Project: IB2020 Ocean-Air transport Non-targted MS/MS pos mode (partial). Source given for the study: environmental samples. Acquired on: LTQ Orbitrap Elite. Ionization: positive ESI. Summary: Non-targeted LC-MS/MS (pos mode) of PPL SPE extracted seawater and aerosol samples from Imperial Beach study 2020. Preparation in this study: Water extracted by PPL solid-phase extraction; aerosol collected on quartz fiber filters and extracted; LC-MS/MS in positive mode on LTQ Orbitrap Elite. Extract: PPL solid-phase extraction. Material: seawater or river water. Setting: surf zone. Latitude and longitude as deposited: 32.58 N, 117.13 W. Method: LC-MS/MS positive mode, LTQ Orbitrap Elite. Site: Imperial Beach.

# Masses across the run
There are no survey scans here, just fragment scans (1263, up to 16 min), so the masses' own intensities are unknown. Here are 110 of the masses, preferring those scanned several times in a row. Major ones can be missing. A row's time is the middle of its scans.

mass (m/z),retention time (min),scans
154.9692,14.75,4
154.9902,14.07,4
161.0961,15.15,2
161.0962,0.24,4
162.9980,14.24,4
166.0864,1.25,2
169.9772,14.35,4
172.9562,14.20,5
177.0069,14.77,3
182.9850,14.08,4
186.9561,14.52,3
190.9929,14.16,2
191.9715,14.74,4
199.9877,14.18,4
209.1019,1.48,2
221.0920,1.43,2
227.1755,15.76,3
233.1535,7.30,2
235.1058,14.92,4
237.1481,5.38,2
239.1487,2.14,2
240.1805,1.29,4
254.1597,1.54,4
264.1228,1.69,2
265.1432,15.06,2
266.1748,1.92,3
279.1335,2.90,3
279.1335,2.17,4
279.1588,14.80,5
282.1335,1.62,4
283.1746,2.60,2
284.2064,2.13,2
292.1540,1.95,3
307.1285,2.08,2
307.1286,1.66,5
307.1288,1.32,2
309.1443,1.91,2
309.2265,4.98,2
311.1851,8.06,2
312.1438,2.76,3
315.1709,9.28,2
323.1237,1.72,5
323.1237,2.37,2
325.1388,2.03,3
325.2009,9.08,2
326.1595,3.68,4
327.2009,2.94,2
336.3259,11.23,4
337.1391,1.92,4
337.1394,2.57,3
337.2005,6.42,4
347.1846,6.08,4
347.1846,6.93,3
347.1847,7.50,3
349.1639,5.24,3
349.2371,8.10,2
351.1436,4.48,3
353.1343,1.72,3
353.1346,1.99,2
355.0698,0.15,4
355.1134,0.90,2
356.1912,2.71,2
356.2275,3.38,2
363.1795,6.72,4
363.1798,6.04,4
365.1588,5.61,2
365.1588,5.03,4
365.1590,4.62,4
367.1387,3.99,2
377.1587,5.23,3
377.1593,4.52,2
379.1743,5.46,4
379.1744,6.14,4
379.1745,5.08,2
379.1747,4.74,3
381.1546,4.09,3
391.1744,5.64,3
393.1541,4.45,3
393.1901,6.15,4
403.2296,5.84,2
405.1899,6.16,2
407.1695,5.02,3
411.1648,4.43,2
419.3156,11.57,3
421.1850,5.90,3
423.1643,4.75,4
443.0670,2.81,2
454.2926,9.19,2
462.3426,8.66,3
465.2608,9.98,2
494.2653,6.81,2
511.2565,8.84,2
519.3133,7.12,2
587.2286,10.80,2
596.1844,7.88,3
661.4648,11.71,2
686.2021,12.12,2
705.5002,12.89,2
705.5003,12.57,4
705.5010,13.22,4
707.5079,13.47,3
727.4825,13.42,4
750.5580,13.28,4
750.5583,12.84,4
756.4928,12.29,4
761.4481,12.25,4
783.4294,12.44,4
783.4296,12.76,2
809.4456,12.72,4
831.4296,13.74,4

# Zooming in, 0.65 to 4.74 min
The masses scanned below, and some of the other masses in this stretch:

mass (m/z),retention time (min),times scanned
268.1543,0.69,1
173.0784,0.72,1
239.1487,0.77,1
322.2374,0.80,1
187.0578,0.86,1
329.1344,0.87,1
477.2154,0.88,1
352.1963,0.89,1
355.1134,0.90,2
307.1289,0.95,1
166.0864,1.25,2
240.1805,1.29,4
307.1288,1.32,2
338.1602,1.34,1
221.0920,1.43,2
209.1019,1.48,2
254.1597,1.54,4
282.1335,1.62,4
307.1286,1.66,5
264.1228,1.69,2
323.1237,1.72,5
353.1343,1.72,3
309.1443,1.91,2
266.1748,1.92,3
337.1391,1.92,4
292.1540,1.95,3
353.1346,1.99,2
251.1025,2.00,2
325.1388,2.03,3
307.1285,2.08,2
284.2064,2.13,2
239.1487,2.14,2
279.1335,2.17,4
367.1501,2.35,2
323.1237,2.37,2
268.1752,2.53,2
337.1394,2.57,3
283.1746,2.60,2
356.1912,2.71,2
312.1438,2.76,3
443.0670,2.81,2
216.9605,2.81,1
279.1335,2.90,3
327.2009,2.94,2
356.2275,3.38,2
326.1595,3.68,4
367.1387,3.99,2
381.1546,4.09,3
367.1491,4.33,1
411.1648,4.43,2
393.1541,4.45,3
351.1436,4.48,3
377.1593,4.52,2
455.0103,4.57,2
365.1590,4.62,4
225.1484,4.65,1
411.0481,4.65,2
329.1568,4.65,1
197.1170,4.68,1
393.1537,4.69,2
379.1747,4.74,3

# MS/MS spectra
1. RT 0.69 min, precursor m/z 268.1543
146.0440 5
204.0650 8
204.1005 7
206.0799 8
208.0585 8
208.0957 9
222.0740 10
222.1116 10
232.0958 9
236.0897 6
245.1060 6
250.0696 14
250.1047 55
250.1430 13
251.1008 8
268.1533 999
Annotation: Ion formula C14H22NO4+; adduct and structure open. This ion alone may not settle the call.

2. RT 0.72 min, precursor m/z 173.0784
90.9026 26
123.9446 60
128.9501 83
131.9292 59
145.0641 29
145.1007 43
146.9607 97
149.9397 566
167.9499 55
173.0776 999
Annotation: Tentative composition C6H14NaO4+.

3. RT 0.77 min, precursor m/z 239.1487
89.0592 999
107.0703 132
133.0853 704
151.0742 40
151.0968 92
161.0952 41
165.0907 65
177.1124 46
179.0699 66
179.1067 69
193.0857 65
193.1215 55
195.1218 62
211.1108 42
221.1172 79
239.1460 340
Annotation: Ion C10H23O6+, likely [M+H]+ of C10H22O6; structure open. A better scan would help confirm this.
Candidates for C10H22O6 [M+H]+, with the chance of each:
pentaethylene glycol, OCCOCCOCCOCCOCCO 35%
not listed 65%
Fragment ions:
89.0592 = C4H9O2+
107.0703 = C4H11O3+
133.0853 = C6H13O3+
151.0742 = C9H11O2+
151.0968 = C6H15O4+
195.1218 = C8H19O5+
239.1460 = precursor

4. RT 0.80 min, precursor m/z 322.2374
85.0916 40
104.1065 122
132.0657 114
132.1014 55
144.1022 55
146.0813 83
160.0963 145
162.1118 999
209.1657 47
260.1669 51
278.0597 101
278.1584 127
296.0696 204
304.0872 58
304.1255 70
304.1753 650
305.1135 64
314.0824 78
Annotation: Tentative composition C19H32NO3+. A better scan would help confirm this.
Fragment ions:
104.1065 = C5H14NO+
132.0657 = C5H10NO3+
132.1014 = C6H14NO2+
144.1022 = C7H14NO2+
146.0813 = C6H12NO3+
160.0963 = C7H14NO3+
162.1118 = C7H16NO3+

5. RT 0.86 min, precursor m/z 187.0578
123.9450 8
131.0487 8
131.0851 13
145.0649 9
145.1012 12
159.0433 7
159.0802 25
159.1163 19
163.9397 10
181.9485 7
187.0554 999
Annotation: Reads as inorganic or metal-containing ion. A better scan would help confirm this.

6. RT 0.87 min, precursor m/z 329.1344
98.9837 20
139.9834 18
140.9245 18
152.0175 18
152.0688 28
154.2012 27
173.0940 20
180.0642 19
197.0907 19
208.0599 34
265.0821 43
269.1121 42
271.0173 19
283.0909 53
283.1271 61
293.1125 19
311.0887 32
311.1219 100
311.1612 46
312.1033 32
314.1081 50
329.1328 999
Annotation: Tentative composition C14H21N2O7+. This ion alone may not settle the call.

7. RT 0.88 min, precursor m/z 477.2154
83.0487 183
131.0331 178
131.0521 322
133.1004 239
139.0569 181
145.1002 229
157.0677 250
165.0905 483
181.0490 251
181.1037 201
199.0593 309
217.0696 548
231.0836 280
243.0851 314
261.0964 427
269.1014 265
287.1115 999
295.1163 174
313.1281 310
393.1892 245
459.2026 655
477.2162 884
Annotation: Neutral losses: H2O to 459.2026. Fragments with one fitting formula: 165.0905 C10H13O2+, 145.1002 C11H13+, 133.1004 C10H13+, 131.0331 C5H7O4+, 83.0487 C5H7O+. Formula candidates: C22H37O9S+, score 0.11.

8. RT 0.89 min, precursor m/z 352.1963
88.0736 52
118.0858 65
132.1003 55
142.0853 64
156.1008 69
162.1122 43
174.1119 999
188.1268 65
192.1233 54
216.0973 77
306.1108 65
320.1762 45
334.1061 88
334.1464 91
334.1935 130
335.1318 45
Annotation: Fragments with one fitting formula: 174.1119 C8H16NO3+, 156.1008 C8H14NO2+, 142.0853 C7H12NO2+, 118.0858 C5H12NO2+. Formula candidates: C15H30NO8+, score 0.38.

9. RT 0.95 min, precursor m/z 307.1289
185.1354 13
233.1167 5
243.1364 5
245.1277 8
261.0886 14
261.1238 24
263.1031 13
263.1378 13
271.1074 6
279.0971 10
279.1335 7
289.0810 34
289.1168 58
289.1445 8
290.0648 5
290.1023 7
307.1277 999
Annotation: Ion formula C15H19N2O5+; adduct and structure open.

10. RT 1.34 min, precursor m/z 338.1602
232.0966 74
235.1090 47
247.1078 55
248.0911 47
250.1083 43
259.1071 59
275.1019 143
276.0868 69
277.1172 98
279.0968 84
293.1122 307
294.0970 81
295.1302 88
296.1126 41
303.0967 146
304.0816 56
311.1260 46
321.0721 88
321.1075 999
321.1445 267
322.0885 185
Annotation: Reads as metal adduct ion.

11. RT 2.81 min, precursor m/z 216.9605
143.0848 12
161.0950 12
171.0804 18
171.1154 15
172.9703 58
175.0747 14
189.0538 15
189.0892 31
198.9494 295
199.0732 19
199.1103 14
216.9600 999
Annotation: Ion C6H6BrN2O2+, likely [M+H]+ of C6H5BrN2O2; structure open. A better scan would help confirm this.
Candidates for C6H5BrN2O2 [M+H]+, with the chance of each:
2-amino-5-bromopyridine-3-carboxylic acid, Nc1ncc(Br)cc1C(=O)O 27%
not listed 73%
Fragment ions:
172.9703 = C5H6BrN2+
198.9494 = C6H4BrN2O+
216.9600 = precursor

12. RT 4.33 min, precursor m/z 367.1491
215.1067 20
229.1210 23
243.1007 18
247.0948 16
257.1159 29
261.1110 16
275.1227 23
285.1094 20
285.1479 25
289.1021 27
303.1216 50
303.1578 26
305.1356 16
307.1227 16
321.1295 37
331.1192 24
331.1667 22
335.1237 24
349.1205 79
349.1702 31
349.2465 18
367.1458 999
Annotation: Neutral losses: C6H6 to 289.1021.

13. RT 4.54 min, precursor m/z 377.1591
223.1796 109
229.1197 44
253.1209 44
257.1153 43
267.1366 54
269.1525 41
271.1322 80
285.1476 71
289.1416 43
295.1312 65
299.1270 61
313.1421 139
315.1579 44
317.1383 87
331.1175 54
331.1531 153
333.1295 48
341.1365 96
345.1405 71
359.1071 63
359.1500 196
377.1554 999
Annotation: Neutral losses: 2 H2O to 341.1365, CH2O2 to 331.1531, CH2O2 + H2O to 313.1421.

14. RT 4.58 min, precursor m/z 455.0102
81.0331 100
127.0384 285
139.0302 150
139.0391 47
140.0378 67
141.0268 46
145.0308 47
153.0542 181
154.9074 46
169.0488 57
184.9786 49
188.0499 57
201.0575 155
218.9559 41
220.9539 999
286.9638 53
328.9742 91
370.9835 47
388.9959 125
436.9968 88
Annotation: Fragments with one fitting formula: 169.0488 C8H9O4+, 153.0542 C8H9O3+, 127.0384 C6H7O3+, 81.0331 C5H5O+.

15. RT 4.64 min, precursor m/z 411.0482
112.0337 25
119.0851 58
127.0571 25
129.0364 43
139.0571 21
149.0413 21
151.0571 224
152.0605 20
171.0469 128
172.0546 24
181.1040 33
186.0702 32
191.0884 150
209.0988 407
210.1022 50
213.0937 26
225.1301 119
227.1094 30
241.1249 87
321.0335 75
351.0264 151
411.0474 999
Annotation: Neutral losses: C2H4O2 to 351.0264. Formula candidates: C16H20BrN4O2S+, score 0.67; C19H20ClO4S2+, score 0.08. Top candidate: [M+H]+ of C16H19BrN4O2S. Under C16H20BrN4O2S+: assigned product ions: 351.0264 C14H16BrN4S+, 321.0335 C13H14BrN4O+, 227.1094 C12H19O2S+, 213.0937 C11H17O2S+, 209.0988 C12H17OS+, 191.0884 C12H15S+, 181.1040 C11H17S+, 171.0469 C8H11O2S+, 151.0571 C9H11S+, 149.0413 C9H9S+, 139.0571 C8H11S+, 129.0364 C6H9OS+, 127.0571 C7H11S+, 119.0851 C9H11+.

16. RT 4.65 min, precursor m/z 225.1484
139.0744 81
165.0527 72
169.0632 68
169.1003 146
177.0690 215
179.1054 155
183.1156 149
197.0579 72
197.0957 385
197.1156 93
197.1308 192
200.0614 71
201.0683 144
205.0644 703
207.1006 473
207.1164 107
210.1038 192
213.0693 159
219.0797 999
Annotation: Ion formula C13H21O3+; adduct and structure open. A better scan would help confirm this.

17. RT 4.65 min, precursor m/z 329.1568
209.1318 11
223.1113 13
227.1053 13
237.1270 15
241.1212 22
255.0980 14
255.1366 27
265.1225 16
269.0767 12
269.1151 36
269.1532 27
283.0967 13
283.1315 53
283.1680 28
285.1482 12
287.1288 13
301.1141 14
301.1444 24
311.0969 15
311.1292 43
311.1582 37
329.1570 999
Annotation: Tentative composition C14H26NaO7+. A better scan would help confirm this.

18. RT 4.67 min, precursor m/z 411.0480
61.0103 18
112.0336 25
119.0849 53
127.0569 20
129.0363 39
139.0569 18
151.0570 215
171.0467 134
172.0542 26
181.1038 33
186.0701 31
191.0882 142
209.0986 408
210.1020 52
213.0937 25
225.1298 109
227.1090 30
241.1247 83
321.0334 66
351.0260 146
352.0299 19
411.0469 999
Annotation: Neutral losses: C2H4O2 to 351.0260. Fragments with one fitting formula: 119.0849 C9H11+. Formula candidates: C16H20BrN4O2S+, score 0.34.

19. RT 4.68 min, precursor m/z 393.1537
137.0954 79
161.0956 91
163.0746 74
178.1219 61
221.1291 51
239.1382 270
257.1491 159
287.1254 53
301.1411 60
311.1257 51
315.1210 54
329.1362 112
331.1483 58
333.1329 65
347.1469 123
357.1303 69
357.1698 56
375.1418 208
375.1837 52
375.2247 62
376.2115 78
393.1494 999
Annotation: Neutral losses: H2O to 375.1418, 2 H2O to 357.1303, CH2O2 to 347.1469, CH2O2 + H2O to 329.1362. Fragments with one fitting formula: 137.0954 C9H13O+.

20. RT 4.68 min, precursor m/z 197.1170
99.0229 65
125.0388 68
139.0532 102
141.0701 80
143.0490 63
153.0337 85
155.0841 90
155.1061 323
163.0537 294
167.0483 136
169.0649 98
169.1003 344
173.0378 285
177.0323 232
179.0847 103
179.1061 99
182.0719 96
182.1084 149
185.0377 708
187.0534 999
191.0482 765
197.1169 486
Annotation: Ion formula C11H17O3+; adduct and structure open. A better scan would help confirm this.

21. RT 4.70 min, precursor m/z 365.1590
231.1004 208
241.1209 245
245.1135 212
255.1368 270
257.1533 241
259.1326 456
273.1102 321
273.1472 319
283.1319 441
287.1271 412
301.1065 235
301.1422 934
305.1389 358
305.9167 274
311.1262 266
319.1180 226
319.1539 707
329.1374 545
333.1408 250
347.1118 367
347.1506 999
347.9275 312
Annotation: Neutral losses: 2 H2O to 329.1374, 3 H2O to 311.1262, CH2O2 + H2O to 301.1422.

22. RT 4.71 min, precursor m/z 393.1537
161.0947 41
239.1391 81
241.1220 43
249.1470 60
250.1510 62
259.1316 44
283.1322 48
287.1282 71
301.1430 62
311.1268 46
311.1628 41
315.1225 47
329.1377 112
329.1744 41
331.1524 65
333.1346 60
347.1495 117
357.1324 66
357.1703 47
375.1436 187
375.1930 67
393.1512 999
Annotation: Ion C20H25O8+, likely [M+H]+ of C20H24O8; structure open.

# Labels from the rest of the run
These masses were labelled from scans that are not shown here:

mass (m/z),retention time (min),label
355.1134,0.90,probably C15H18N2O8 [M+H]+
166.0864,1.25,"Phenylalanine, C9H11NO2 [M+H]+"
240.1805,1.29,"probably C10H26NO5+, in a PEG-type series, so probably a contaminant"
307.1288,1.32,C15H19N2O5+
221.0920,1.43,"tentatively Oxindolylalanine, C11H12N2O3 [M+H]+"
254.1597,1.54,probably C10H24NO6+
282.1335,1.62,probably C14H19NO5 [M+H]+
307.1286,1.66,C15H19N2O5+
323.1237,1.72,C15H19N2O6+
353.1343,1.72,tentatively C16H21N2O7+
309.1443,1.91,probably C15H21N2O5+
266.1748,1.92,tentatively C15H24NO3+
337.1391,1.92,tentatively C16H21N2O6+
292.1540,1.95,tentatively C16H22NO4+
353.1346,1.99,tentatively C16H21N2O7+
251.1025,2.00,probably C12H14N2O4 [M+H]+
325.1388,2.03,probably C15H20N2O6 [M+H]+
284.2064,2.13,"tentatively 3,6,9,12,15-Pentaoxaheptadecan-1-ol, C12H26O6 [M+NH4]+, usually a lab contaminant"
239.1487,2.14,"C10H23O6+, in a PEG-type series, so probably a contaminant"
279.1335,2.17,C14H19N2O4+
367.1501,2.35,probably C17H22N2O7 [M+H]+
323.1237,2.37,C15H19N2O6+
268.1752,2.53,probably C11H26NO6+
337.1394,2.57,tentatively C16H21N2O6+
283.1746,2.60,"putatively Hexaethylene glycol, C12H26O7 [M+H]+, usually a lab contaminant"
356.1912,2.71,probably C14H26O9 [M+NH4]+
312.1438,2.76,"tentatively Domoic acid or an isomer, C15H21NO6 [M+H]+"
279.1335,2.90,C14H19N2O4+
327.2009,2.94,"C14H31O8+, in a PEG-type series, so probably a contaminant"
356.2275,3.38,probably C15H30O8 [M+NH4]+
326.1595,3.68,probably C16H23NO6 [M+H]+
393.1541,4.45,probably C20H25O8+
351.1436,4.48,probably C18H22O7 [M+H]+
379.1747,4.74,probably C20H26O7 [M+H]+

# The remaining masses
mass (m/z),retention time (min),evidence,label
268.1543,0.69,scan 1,probably C14H22NO4+
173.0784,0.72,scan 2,tentatively C6H14NaO4+
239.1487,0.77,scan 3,probably C10H22O6 [M+H]+
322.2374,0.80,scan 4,tentatively C19H32NO3+
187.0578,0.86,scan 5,probably an inorganic or metal-containing ion
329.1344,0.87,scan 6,tentatively C14H21N2O7+
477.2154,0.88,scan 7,no label
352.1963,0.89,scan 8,no label
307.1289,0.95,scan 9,probably C15H19N2O5+
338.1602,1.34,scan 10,probably a metal adduct ion
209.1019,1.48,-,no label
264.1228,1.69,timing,probably [M+H-H2O]+ of the molecule that gives 282.1335 (C14H19NO5)
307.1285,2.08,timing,probably [M+H-H2O]+ of the molecule that gives 325.1388 (C15H20N2O6)
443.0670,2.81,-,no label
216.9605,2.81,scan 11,probably C6H5BrN2O2 [M+H]+
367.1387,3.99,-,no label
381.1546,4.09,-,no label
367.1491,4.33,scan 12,no label
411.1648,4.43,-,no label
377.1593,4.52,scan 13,no label
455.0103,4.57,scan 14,no label
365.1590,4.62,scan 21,no label
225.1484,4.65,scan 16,probably C13H21O3+
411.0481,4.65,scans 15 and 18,no label
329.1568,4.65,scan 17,tentatively C14H26NaO7+
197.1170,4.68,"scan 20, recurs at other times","probably C11H17O3+ (perhaps background, or a peak's tail)"
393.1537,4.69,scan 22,probably C20H24O8 [M+H]+

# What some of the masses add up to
- At 1.62 min, 2 masses probably come from one molecule, C14H19NO5: 282.1335 [M+H]+ and 264.1228 [M+H-H2O]+.
- At 2.03 min, 2 masses probably come from one molecule, C15H20N2O6: 325.1388 [M+H]+ and 307.1285 [M+H-H2O]+.